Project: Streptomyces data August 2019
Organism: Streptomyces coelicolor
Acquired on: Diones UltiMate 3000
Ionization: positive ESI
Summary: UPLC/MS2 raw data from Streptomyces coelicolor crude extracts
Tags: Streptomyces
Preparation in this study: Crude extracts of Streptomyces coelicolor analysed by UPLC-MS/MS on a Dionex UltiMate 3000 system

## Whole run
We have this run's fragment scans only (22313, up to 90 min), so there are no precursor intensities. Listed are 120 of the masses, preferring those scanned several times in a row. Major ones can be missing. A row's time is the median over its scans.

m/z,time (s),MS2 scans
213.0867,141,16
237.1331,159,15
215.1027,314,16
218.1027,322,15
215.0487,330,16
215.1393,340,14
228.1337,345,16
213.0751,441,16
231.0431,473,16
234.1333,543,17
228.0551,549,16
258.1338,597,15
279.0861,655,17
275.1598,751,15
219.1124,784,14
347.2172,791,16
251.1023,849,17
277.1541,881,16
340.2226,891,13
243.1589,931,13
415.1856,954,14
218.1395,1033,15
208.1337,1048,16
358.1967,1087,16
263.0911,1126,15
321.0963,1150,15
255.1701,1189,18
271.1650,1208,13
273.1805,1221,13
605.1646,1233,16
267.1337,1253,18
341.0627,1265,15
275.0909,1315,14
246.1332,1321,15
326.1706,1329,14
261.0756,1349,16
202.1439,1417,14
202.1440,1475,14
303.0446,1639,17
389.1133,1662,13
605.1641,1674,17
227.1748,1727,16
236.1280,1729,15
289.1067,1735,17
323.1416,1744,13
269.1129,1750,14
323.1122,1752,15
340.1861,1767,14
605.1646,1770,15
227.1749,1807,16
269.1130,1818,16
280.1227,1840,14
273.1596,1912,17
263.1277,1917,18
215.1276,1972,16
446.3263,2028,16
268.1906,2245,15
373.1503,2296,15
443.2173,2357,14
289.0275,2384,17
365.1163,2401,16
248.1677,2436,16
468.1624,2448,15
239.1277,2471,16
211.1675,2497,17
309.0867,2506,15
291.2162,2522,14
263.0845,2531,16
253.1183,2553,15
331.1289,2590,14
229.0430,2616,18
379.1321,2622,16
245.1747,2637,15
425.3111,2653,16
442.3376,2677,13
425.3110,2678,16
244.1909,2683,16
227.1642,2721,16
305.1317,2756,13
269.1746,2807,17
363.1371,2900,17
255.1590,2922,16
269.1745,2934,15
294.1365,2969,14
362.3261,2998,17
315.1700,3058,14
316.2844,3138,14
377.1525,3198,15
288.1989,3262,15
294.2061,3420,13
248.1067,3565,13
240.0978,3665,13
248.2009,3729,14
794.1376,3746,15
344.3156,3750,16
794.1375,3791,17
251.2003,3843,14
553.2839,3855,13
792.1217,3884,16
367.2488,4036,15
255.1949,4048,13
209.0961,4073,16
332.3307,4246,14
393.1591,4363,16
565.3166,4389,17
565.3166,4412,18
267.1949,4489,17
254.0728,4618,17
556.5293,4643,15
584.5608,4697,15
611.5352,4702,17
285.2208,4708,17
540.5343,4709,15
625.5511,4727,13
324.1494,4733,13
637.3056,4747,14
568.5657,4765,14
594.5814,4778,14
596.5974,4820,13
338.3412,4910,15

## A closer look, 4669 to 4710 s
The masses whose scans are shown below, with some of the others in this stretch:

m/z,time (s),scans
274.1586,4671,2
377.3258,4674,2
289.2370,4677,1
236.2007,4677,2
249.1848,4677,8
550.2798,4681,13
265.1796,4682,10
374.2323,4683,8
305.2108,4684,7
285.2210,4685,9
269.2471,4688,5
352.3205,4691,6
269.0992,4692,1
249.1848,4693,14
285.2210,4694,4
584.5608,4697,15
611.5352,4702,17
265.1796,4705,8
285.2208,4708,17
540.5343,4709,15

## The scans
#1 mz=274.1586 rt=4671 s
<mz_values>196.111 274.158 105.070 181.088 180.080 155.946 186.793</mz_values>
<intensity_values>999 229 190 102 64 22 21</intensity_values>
Likely formula C20H19N ([M+H]+, ion C20H20N+). Confidence 0.97.
Fragment ions:
274.158 precursor
196.111 C14H14N+ (loss of C6H6)
181.088 C13H11N+•
180.080 C13H10N+ (loss of C7H10)
105.070 C8H9+ (loss of C12H11N)
Candidates for C20H19N [M+H]+, with the chance of each:
N-phenyl-2-(1-phenylethyl)aniline, CC(c1ccccc1)c1ccccc1Nc1ccccc1 (0.43)
CC(c1ccccc1)c1cccc(-c2ccccc2)c1N (in silico) (0.08)
other (0.49)

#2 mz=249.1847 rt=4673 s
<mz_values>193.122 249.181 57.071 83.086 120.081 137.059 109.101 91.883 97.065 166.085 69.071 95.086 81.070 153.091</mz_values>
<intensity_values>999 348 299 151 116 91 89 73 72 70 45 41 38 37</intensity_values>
Neutral losses: C4H8 to 193.122. Ranked ion formulas (unconfirmed): C16H25O2+ 0.82. Under C16H25O2+: assigned product ions: 193.122 C12H17O2+, 137.059 C8H9O2+, 109.101 C8H13+, 97.065 C6H9O+, 95.086 C7H11+, 83.086 C6H11+, 69.071 C5H9+, 57.071 C4H9+. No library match.

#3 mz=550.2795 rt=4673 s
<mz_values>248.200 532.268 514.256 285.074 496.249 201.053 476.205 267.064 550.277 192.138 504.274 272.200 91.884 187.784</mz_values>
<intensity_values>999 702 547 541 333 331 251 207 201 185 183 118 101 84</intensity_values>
Likely formula C32H39NO7 ([M+H]+, ion C32H40NO7+). Confidence 0.86.
Fragment ions:
550.277 precursor
532.268 C32H38NO6+ (loss of H2O)
514.256 C32H36NO5+ (loss of 2 H2O)
504.274 C31H38NO5+ (loss of CH2O2)
496.249 C32H34NO4+ (loss of 3 H2O)
476.205 C28H30NO6+ (loss of C4H10O)
285.074 C16H13O5+
272.200 C18H26NO+
267.064 C16H11O4+
248.200 C16H26NO+
201.053 C12H9O3+
192.138 C12H18NO+

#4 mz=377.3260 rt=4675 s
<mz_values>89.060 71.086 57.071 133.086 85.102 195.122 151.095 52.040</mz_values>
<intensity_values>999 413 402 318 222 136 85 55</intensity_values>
[M+H]+ of C21H44O5; a weak lead is 2-[2-[2-(2-tridecoxyethoxy)ethoxy]ethoxy]ethanol, CCCCCCCCCCCCCOCCOCCOCCOCCO or something close to it. Confidence 0.58. Class: Organooxygen compounds.
Fragment ions:
195.122 C8H19O5+ (loss of C13H26)
151.095 C6H15O4+
85.102 C6H13+
71.086 C5H11+
57.071 C4H9+

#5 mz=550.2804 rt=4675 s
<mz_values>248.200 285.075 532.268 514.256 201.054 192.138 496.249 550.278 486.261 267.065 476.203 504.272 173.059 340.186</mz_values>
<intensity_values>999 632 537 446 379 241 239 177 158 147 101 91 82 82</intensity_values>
Likely formula C32H39NO7 ([M+H]+, ion C32H40NO7+). Confidence 0.86.
Fragment ions:
550.278 precursor
532.268 C32H38NO6+ (loss of H2O)
514.256 C32H36NO5+ (loss of 2 H2O)
504.272 C31H38NO5+ (loss of CH2O2)
496.249 C32H34NO4+ (loss of 3 H2O)
486.261 C31H36NO4+ (loss of CH2O2 + H2O)
476.203 C28H30NO6+ (loss of C4H10O)
285.075 C16H13O5+
267.065 C16H11O4+
248.200 C16H26NO+
201.054 C12H9O3+
192.138 C12H18NO+
173.059 C11H9O2+

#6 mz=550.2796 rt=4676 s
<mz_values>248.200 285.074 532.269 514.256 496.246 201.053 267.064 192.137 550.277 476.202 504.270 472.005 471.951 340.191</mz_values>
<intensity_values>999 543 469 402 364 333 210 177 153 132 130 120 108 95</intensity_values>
Likely formula C32H39NO7 ([M+H]+, ion C32H40NO7+). Confidence 0.85.
Fragment ions:
550.277 precursor
532.269 C32H38NO6+ (loss of H2O)
514.256 C32H36NO5+ (loss of 2 H2O)
504.270 C31H38NO5+ (loss of CH2O2)
496.246 C32H34NO4+ (loss of 3 H2O)
476.202 C28H30NO6+ (loss of C4H10O)
340.191 C21H26NO3+
285.074 C16H13O5+
267.064 C16H11O4+
248.200 C16H26NO+
201.053 C12H9O3+
192.137 C12H18NO+

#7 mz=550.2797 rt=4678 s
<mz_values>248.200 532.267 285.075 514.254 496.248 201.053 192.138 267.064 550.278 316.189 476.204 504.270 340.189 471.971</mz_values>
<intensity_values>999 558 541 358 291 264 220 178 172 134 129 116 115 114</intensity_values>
Likely formula C32H39NO7 ([M+H]+, ion C32H40NO7+). Confidence 0.86.
Fragment ions:
550.278 precursor
532.267 C32H38NO6+ (loss of H2O)
514.254 C32H36NO5+ (loss of 2 H2O)
496.248 C32H34NO4+ (loss of 3 H2O)
476.204 C28H30NO6+ (loss of C4H10O)
340.189 C21H26NO3+
316.189 C19H26NO3+
285.075 C16H13O5+
267.064 C16H11O4+
248.200 C16H26NO+
201.053 C12H9O3+
192.138 C12H18NO+

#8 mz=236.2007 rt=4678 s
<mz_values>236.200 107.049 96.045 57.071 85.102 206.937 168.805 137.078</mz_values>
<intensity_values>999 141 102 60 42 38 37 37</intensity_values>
Likely formula C15H25NO ([M+H]+, ion C15H26NO+). Confidence 0.88.
Fragment ions:
236.200 precursor
107.049 C7H7O+ (loss of C8H19N)
96.045 C5H6NO+ (loss of C10H20)
85.102 C6H13+ (loss of C9H13NO)
57.071 C4H9+ (loss of C11H17NO)
Candidates for C15H25NO [M+H]+, with the chance of each:
4-[(octylamino)methyl]phenol, CCCCCCCCNCc1ccc(O)cc1 (0.11)
N-[[4-(2-methylpentoxy)phenyl]methyl]ethanamine, CCCC(C)COc1ccc(CNCC)cc1 (0.04)
2-(4-heptylphenoxy)ethanamine, CCCCCCCc1ccc(OCCN)cc1 (0.04)
other (0.81)

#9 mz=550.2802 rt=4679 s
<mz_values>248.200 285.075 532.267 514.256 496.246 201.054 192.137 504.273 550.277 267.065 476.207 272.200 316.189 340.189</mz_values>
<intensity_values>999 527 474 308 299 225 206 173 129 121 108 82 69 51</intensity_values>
Likely formula C32H39NO7 ([M+H]+, ion C32H40NO7+). Confidence 0.87.
Fragment ions:
550.277 precursor
532.267 C32H38NO6+ (loss of H2O)
514.256 C32H36NO5+ (loss of 2 H2O)
504.273 C31H38NO5+ (loss of CH2O2)
496.246 C32H34NO4+ (loss of 3 H2O)
476.207 C28H30NO6+ (loss of C4H10O)
340.189 C21H26NO3+
316.189 C19H26NO3+
285.075 C16H13O5+
272.200 C18H26NO+
267.065 C16H11O4+
248.200 C16H26NO+
201.054 C12H9O3+
192.137 C12H18NO+

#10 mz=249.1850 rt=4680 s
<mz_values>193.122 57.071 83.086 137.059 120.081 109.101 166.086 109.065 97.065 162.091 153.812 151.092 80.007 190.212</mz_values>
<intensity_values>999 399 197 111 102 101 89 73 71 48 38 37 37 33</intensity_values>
Neutral losses: C4H8 to 193.122. Ranked ion formulas (unconfirmed): C16H25O2+ 0.79. Under C16H25O2+: assigned ions: 193.122 C12H17O2+, 137.059 C8H9O2+, 109.101 C8H13+, 109.065 C7H9O+, 97.065 C6H9O+, 83.086 C6H11+, 57.071 C4H9+. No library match.

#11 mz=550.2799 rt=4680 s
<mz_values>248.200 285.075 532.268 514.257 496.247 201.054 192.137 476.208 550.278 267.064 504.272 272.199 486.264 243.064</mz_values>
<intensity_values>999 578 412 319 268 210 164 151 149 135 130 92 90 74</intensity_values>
Likely formula C32H39NO7 ([M+H]+, ion C32H40NO7+). Confidence 0.87.
Fragment ions:
550.278 precursor
532.268 C32H38NO6+ (loss of H2O)
514.257 C32H36NO5+ (loss of 2 H2O)
504.272 C31H38NO5+ (loss of CH2O2)
496.247 C32H34NO4+ (loss of 3 H2O)
486.264 C31H36NO4+ (loss of CH2O2 + H2O)
476.208 C28H30NO6+ (loss of C4H10O)
285.075 C16H13O5+
272.199 C18H26NO+
267.064 C16H11O4+
248.200 C16H26NO+
243.064 C14H11O4+
201.054 C12H9O3+
192.137 C12H18NO+

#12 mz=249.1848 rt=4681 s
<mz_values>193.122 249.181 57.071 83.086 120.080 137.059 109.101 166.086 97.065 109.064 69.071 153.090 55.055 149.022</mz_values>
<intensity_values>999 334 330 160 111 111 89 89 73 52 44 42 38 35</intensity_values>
Neutral losses: C4H8 to 193.122. Ranked ion formulas (unconfirmed): C16H25O2+ 0.80. Under C16H25O2+: assigned ions: 193.122 C12H17O2+, 153.090 C9H13O2+, 137.059 C8H9O2+, 109.101 C8H13+, 109.064 C7H9O+, 97.065 C6H9O+, 83.086 C6H11+, 57.071 C4H9+. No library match.

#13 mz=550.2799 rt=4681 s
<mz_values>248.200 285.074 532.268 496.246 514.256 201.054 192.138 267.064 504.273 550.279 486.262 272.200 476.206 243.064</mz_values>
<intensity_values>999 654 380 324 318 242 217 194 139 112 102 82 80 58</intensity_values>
Likely formula C32H39NO7 ([M+H]+, ion C32H40NO7+). Confidence 0.87.
Fragment ions:
550.279 precursor
532.268 C32H38NO6+ (loss of H2O)
514.256 C32H36NO5+ (loss of 2 H2O)
504.273 C31H38NO5+ (loss of CH2O2)
496.246 C32H34NO4+ (loss of 3 H2O)
486.262 C31H36NO4+ (loss of CH2O2 + H2O)
476.206 C28H30NO6+ (loss of C4H10O)
285.074 C16H13O5+
272.200 C18H26NO+
267.064 C16H11O4+
248.200 C16H26NO+
243.064 C14H11O4+
201.054 C12H9O3+
192.138 C12H18NO+

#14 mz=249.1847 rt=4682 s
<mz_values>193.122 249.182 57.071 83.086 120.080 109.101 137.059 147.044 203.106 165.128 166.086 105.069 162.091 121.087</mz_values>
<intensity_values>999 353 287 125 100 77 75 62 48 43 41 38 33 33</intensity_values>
Neutral losses: C4H8 to 193.122. Ranked ion formulas (unconfirmed): C16H25O2+ 0.83. Under C16H25O2+: assigned product ions: 193.122 C12H17O2+, 165.128 C11H17O+, 137.059 C8H9O2+, 109.101 C8H13+, 83.086 C6H11+, 57.071 C4H9+. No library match.

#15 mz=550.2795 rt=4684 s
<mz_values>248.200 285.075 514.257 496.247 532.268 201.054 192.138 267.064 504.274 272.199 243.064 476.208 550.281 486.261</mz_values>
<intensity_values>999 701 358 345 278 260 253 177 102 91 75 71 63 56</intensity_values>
Likely formula C32H39NO7 ([M+H]+, ion C32H40NO7+). Confidence 0.87.
Fragment ions:
550.281 precursor
532.268 C32H38NO6+ (loss of H2O)
514.257 C32H36NO5+ (loss of 2 H2O)
504.274 C31H38NO5+ (loss of CH2O2)
496.247 C32H34NO4+ (loss of 3 H2O)
486.261 C31H36NO4+ (loss of CH2O2 + H2O)
476.208 C28H30NO6+ (loss of C4H10O)
285.075 C16H13O5+
272.199 C18H26NO+
267.064 C16H11O4+
248.200 C16H26NO+
243.064 C14H11O4+
201.054 C12H9O3+
192.138 C12H18NO+

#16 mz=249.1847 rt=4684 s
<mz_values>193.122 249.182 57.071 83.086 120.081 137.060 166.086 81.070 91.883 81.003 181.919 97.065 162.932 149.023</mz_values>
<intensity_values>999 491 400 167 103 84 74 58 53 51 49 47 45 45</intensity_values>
Neutral losses: C4H8 to 193.122. Ranked ion formulas (unconfirmed): C16H25O2+ 0.76. Under C16H25O2+: fragments: 193.122 C12H17O2+, 137.060 C8H9O2+, 97.065 C6H9O+, 83.086 C6H11+, 81.070 C6H9+, 57.071 C4H9+. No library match.

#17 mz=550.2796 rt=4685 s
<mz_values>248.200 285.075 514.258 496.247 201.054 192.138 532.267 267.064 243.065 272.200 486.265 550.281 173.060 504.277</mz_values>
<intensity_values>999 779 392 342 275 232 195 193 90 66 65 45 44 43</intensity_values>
Likely formula C32H39NO7 ([M+H]+, ion C32H40NO7+). Confidence 0.87.
Fragment ions:
550.281 precursor
532.267 C32H38NO6+ (loss of H2O)
514.258 C32H36NO5+ (loss of 2 H2O)
496.247 C32H34NO4+ (loss of 3 H2O)
486.265 C31H36NO4+ (loss of CH2O2 + H2O)
285.075 C16H13O5+
272.200 C18H26NO+
267.064 C16H11O4+
248.200 C16H26NO+
243.065 C14H11O4+
201.054 C12H9O3+
192.138 C12H18NO+
173.060 C11H9O2+

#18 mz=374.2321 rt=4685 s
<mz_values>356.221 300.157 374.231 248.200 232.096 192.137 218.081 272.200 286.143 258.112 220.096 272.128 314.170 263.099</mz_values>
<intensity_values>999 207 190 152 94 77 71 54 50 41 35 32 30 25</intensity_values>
Likely formula C22H31NO4 ([M+H]+, ion C22H32NO4+). Confidence 0.98.
Fragment ions:
374.231 precursor
356.221 C22H30NO3+ (loss of H2O)
300.157 C18H22NO3+ (loss of C4H10O)
286.143 C17H20NO3+ (loss of C5H12O)
272.200 C18H26NO+ (loss of C4H6O3)
258.112 C15H16NO3+ (loss of C7H16O)
248.200 C16H26NO+ (loss of C6H6O3)
232.096 C13H14NO3+ (loss of C9H18O)
218.081 C12H12NO3+ (loss of C10H20O)
192.137 C12H18NO+ (loss of C10H14O3)

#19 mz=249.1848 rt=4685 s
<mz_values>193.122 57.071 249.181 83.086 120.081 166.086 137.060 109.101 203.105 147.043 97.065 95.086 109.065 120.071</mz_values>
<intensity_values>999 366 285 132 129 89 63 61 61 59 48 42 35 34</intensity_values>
Neutral losses: C4H8 to 193.122. Ranked ion formulas (unconfirmed): C16H25O2+ 0.76. Under C16H25O2+: fragments: 193.122 C12H17O2+, 137.060 C8H9O2+, 109.101 C8H13+, 97.065 C6H9O+, 95.086 C7H11+, 83.086 C6H11+, 57.071 C4H9+. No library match.

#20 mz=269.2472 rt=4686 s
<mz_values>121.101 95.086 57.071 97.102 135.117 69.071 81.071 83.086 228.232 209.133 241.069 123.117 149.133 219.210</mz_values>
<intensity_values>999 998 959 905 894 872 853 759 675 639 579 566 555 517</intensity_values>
Composition C17H33O2+; not identified further. Confidence 1.00.
Fragment ions:
219.210 C16H27+
135.117 C10H15+
123.117 C9H15+ (loss of C8H18O2)
121.101 C9H13+
97.102 C7H13+ (loss of C10H20O2)
95.086 C7H11+ (loss of C10H22O2)
83.086 C6H11+ (loss of C11H22O2)
81.071 C6H9+ (loss of C11H24O2)
69.071 C5H9+
Candidates for C17H34O3 [M+H-H2O]+, with the chance of each:
methyl 7-hydroxyhexadecanoate, CCCCCCCCCC(O)CCCCCC(=O)OC (0.07)
methyl 10-hydroxyhexadecanoate, CCCCCCC(O)CCCCCCCCC(=O)OC (0.07)
methyl 8-hydroxyhexadecanoate, CCCCCCCCC(O)CCCCCCC(=O)OC (0.06)
methyl 6-hydroxyhexadecanoate, CCCCCCCCCCC(O)CCCCC(=O)OC (0.05)
methyl 9-hydroxyhexadecanoate, CCCCCCCC(O)CCCCCCCC(=O)OC (0.03)
other (0.72)

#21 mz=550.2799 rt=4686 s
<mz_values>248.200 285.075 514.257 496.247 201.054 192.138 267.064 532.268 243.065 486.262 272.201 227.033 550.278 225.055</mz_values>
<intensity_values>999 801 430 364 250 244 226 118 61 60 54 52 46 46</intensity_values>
Likely formula C32H39NO7 ([M+H]+, ion C32H40NO7+). Confidence 0.87.
Fragment ions:
550.278 precursor
532.268 C32H38NO6+ (loss of H2O)
514.257 C32H36NO5+ (loss of 2 H2O)
496.247 C32H34NO4+ (loss of 3 H2O)
486.262 C31H36NO4+ (loss of CH2O2 + H2O)
285.075 C16H13O5+
272.201 C18H26NO+
267.064 C16H11O4+
248.200 C16H26NO+
243.065 C14H11O4+
227.033 C13H7O4+
225.055 C14H9O3+
201.054 C12H9O3+
192.138 C12H18NO+

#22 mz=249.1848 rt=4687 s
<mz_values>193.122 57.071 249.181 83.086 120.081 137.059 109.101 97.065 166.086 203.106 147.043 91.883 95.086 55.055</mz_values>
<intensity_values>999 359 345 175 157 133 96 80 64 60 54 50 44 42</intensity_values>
Neutral losses: C4H8 to 193.122. Ranked ion formulas (unconfirmed): C16H25O2+ 0.84. Under C16H25O2+: assigned product ions: 193.122 C12H17O2+, 137.059 C8H9O2+, 109.101 C8H13+, 97.065 C6H9O+, 95.086 C7H11+, 83.086 C6H11+, 57.071 C4H9+, 55.055 C4H7+. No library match.

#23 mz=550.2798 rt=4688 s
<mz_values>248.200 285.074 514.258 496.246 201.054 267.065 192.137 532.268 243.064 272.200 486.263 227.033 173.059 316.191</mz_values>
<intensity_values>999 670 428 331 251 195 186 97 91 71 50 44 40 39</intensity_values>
Likely formula C32H39NO7 ([M+H]+, ion C32H40NO7+). Confidence 0.87.
Fragment ions:
532.268 C32H38NO6+ (loss of H2O)
514.258 C32H36NO5+ (loss of 2 H2O)
496.246 C32H34NO4+ (loss of 3 H2O)
486.263 C31H36NO4+ (loss of CH2O2 + H2O)
285.074 C16H13O5+
272.200 C18H26NO+
267.065 C16H11O4+
248.200 C16H26NO+
243.064 C14H11O4+
227.033 C13H7O4+
201.054 C12H9O3+
192.137 C12H18NO+

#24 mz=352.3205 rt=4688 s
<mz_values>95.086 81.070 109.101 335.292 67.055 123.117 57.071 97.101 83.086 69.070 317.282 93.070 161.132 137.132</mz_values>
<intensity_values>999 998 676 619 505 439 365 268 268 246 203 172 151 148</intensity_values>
A weak lead: FA 22:3, C22H38O2, [M+NH4]+. Confidence 0.50.
Fragment ions:
335.292 C22H39O2+ (loss of NH3)
317.282 C22H37O+ (loss of H2O + NH3)
161.132 C12H17+
137.132 C10H17+
123.117 C9H15+
109.101 C8H13+
97.101 C7H13+
95.086 C7H11+
93.070 C7H9+
83.086 C6H11+
81.070 C6H9+
69.070 C5H9+
67.055 C5H7+
57.071 C4H9+

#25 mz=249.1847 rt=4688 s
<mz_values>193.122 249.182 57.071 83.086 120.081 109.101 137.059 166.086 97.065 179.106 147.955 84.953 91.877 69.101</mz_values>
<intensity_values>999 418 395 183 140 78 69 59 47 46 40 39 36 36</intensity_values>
Neutral losses: C4H8 to 193.122. Ranked ion formulas (unconfirmed): C16H25O2+ 0.73. Under C16H25O2+: assigned product ions: 193.122 C12H17O2+, 179.106 C11H15O2+, 137.059 C8H9O2+, 109.101 C8H13+, 97.065 C6H9O+, 83.086 C6H11+, 57.071 C4H9+. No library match.

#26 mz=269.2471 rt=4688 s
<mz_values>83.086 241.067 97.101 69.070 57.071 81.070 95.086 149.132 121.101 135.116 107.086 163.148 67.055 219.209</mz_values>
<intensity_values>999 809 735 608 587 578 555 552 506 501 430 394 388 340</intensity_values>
A weak lead: FA 16:1 methyl ester, C17H32O2, [M+H]+. Confidence 0.57.
Fragment ions:
219.209 C16H27+
135.116 C10H15+
121.101 C9H13+
107.086 C8H11+
97.101 C7H13+ (loss of C10H20O2)
95.086 C7H11+ (loss of C10H22O2)
83.086 C6H11+ (loss of C11H22O2)
81.070 C6H9+ (loss of C11H24O2)
69.070 C5H9+
67.055 C5H7+
57.071 C4H9+

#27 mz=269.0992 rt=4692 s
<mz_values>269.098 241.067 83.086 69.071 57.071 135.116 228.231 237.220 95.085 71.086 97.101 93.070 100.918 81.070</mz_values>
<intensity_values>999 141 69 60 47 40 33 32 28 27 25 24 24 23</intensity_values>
Neutral losses: C2H4 to 241.067. Ranked ion formulas (unconfirmed): C17H17OS+ 0.54; C11H18NaO6+ 0.11. Under C17H17OS+: peaks explained: 241.067 C15H13OS+, 95.085 C7H11+, 93.070 C7H9+, 83.086 C6H11+, 81.070 C6H9+, 71.086 C5H11+, 69.071 C5H9+, 57.071 C4H9+. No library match.

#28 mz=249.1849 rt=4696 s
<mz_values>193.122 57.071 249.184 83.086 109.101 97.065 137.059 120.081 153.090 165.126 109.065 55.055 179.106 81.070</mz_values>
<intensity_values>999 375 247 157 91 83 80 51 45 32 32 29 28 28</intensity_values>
Likely formula C16H24O2 ([M+H]+, ion C16H25O2+). Confidence 0.93.
Fragment ions:
249.184 precursor
193.122 C12H17O2+ (loss of C4H8)
153.090 C9H13O2+ (loss of C7H12)
137.059 C8H9O2+ (loss of C8H16)
109.101 C8H13+ (loss of C8H12O2)
97.065 C6H9O+ (loss of C10H16O)
83.086 C6H11+ (loss of C10H14O2)
57.071 C4H9+ (loss of C12H16O2)

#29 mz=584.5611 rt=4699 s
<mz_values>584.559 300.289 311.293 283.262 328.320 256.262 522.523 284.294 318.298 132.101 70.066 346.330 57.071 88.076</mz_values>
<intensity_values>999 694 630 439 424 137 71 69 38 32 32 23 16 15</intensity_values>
Best ion formula, uncertain: C36H74NO4+. Confidence 0.73.
Fragment ions:
584.559 precursor
522.523 C34H68NO2+ (loss of C2H6O2)
328.320 C20H42NO2+
318.298 C18H40NO3+
311.293 C20H39O2+
300.289 C18H38NO2+
284.294 C18H38NO+
283.262 C18H35O2+
256.262 C16H34NO+
132.101 C6H14NO2+
70.066 C4H8N+

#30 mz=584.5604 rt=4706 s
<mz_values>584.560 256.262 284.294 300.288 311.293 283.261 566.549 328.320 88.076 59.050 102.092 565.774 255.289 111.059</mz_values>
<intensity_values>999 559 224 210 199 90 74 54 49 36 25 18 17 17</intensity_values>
Composition C36H74NO4+; not identified further. Confidence 0.99.
Fragment ions:
584.560 precursor
566.549 C36H72NO3+ (loss of H2O)
328.320 C20H42NO2+
311.293 C20H39O2+
300.288 C18H38NO2+
284.294 C18H38NO+
283.261 C18H35O2+
256.262 C16H34NO+
102.092 C5H12NO+
88.076 C4H10NO+
59.050 C3H7O+

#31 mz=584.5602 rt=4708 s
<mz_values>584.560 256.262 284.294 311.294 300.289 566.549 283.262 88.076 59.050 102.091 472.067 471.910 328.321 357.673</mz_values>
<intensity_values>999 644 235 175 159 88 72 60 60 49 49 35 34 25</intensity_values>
Composition C36H74NO4+; not identified further. Confidence 0.99.
Fragment ions:
584.560 precursor
566.549 C36H72NO3+ (loss of H2O)
328.321 C20H42NO2+
311.294 C20H39O2+
300.289 C18H38NO2+
284.294 C18H38NO+
283.262 C18H35O2+
256.262 C16H34NO+
102.091 C5H12NO+
88.076 C4H10NO+
59.050 C3H7O+

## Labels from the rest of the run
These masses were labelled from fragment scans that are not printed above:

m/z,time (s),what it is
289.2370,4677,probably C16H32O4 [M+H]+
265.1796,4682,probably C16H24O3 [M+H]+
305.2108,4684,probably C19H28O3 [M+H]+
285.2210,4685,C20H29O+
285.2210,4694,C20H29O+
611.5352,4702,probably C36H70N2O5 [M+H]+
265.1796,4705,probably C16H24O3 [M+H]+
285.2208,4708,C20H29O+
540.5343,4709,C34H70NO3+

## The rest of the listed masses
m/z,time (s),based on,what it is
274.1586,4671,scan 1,probably C20H19N [M+H]+
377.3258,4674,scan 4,"tentatively 2-[2-[2-(2-tridecoxyethoxy)ethoxy]ethoxy]ethanol or an isomer, C21H44O5 [M+H]+, usually a lab contaminant"
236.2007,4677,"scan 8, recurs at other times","probably C15H25NO [M+H]+ (perhaps background, or a peak's tail)"
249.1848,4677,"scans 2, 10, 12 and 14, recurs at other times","unknown (perhaps background, or a peak's tail)"
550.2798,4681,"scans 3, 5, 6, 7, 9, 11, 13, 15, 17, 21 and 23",probably C32H39NO7 [M+H]+
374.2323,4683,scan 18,probably C22H31NO4 [M+H]+
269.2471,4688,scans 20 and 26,"tentatively FA 16:1 methyl ester, C17H32O2 [M+H]+"
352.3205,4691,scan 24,"tentatively FA 22:3, C22H38O2 [M+NH4]+"
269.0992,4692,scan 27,unknown
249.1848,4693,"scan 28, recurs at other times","probably C16H24O2 [M+H]+ (perhaps background, or a peak's tail)"
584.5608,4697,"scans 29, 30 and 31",tentatively C36H74NO4+